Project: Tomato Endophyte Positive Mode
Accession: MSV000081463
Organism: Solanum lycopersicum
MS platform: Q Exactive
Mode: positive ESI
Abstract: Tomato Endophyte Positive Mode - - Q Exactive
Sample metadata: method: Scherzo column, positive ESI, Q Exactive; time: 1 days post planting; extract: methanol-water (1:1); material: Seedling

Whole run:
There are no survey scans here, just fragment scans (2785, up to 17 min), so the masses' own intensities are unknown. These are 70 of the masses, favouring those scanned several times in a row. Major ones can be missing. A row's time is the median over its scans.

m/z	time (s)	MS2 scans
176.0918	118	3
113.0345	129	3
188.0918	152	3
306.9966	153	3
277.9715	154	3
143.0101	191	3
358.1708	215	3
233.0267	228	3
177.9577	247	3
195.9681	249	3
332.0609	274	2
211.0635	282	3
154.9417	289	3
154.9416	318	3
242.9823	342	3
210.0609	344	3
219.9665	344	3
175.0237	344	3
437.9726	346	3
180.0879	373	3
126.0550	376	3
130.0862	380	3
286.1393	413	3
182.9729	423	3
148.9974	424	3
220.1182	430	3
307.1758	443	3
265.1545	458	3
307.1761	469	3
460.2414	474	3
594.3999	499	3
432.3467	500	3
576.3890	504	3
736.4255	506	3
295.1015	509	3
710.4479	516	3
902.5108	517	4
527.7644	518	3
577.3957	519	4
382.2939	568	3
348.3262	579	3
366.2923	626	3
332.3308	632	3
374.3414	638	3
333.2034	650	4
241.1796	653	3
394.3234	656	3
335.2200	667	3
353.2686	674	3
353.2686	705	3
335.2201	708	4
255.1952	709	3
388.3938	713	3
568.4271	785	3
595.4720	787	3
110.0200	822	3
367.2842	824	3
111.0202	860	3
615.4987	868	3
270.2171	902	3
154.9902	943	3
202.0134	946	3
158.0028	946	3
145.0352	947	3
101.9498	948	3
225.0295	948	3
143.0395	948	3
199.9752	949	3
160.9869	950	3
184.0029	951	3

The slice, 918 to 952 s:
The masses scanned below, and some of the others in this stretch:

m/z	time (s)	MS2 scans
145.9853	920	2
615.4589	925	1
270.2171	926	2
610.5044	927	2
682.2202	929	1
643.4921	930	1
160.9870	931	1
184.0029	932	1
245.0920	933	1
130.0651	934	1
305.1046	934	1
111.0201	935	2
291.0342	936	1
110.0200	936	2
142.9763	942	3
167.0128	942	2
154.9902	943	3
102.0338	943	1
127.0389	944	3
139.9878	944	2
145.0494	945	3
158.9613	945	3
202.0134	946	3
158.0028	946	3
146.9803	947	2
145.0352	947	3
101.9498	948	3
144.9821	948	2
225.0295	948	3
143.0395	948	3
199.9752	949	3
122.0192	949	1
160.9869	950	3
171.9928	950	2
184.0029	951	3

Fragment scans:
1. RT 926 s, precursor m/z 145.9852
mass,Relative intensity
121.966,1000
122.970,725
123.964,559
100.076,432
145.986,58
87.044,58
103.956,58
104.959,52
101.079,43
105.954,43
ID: Reads as inorganic or metal-containing ion. Estimated probability 0.80.

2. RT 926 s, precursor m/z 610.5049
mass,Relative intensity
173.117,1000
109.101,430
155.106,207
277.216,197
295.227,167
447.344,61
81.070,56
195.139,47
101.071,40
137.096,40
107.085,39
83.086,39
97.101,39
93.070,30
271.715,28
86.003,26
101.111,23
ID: Ion C36H68NO6+, likely [M+NH4]+ of C36H64O6; structure open. A better scan would help confirm this. Estimated probability 0.86.

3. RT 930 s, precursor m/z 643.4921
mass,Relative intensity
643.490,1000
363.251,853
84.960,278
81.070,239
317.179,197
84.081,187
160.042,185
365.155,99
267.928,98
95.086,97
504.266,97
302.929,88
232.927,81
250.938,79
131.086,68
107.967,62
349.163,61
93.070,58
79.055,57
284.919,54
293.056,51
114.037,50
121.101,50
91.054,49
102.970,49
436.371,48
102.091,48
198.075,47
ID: Small ions: 131.086 C10H11+, 95.086 C7H11+, 93.070 C7H9+, 84.081 C5H10N+, 81.070 C6H9+. Commonly read as 84.081 (lysine or pipecolate immonium), though other structures fit. No confident formula. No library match.

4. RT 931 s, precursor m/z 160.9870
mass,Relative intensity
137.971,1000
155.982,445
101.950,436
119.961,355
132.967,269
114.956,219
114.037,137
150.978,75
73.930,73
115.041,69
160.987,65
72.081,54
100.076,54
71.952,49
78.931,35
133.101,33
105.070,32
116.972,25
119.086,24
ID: Reads as inorganic or metal-containing ion. Estimated probability 0.80.

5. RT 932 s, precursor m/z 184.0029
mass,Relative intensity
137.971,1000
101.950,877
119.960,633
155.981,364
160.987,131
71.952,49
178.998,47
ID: Reads as inorganic or metal-containing ion. Estimated probability 0.80.

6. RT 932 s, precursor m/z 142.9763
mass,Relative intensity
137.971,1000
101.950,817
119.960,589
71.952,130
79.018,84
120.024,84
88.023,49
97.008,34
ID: Reads as inorganic or metal-containing ion. Estimated probability 0.80.

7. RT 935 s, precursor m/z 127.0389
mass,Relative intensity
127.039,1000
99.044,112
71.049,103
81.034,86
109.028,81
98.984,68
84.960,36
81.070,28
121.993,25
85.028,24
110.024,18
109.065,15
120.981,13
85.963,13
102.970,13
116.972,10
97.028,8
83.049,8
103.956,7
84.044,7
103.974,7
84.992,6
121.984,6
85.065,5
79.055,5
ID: Precursor loses H2O to 109.028, CO to 99.044, C2H2O to 85.028, CH2O2 to 81.034. Composition C6H7O3+; not identified further. A better scan would help confirm this. Estimated probability 0.98.

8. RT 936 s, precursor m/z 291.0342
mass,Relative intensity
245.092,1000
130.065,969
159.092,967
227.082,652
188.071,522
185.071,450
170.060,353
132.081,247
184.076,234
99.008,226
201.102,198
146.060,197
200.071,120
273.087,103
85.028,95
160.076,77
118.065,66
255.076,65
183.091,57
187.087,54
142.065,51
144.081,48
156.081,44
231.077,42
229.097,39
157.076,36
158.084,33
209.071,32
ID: Small ions: 99.008 C4H3O3+, 85.028 C4H5O2+. No confident formula. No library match.

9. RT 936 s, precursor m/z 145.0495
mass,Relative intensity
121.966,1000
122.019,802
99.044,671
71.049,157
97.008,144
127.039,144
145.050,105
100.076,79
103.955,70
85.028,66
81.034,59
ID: Precursor loses H2O to 127.039, CH2O2 to 99.044, C2H2O3 to 71.049. Composition C6H9O4+; not identified further. Much of the strong signal is not assigned to this ion.

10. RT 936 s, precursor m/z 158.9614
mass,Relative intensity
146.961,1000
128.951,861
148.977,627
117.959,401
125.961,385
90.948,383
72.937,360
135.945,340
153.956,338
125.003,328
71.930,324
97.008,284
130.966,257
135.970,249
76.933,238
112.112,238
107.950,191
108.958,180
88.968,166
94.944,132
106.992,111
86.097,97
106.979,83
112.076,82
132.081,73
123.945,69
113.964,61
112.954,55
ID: Reads as salt cluster ion. Estimated probability 0.80.

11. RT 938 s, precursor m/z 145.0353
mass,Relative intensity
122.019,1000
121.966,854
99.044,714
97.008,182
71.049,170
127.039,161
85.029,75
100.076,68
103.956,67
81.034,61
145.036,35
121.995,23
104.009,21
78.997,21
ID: Small ions: 99.044 C5H7O2+, 85.029 C4H5O2+, 71.049 C4H7O+. No confident formula. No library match.

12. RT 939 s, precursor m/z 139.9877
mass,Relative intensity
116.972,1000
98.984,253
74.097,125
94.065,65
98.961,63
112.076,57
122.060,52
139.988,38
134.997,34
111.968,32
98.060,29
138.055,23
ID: Reads as inorganic or metal-containing ion. Estimated probability 0.80.

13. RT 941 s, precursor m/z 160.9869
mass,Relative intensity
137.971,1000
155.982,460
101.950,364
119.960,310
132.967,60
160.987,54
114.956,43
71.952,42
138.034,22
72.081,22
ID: Reads as inorganic or metal-containing ion. Estimated probability 0.80.

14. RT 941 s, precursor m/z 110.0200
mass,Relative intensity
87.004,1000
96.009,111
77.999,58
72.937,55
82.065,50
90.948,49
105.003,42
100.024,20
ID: Reads as inorganic or metal-containing ion. Estimated probability 0.92.

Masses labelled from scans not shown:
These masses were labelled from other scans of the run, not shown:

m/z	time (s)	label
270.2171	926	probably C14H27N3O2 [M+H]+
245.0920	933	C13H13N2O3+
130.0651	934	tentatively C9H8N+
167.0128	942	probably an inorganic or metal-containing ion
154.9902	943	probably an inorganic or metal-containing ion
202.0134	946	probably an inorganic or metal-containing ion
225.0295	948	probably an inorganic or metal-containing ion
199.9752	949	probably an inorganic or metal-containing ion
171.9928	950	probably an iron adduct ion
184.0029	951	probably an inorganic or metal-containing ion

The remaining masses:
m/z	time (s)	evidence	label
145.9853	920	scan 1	probably an inorganic or metal-containing ion
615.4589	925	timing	probably [M+Na]+ of the molecule that gives 610.5044 (C36H64O6)
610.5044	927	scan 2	probably C36H64O6 [M+NH4]+
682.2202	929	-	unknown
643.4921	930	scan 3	unknown
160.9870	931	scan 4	probably an inorganic or metal-containing ion
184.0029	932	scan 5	probably an inorganic or metal-containing ion
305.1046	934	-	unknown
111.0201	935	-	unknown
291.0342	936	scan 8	unknown
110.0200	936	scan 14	probably an inorganic or metal-containing ion
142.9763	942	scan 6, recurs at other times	probably an inorganic or metal-containing ion (perhaps background, or a peak's tail)
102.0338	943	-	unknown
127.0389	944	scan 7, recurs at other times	probably C6H7O3+ (perhaps background, or a peak's tail)
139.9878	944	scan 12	probably an inorganic or metal-containing ion
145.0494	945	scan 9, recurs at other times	probably C6H9O4+ (the spectrum may be mixed) (perhaps background, or a peak's tail)
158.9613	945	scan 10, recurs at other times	probably a salt cluster ion (perhaps background, or a peak's tail)
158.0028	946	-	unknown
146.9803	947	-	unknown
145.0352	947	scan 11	unknown
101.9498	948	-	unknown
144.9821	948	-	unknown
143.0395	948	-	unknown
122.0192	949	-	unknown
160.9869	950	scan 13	probably an inorganic or metal-containing ion

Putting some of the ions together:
- At 927 s, 2 masses probably come from one molecule, C36H64O6: 610.5044 [M+NH4]+ and 615.4589 [M+Na]+.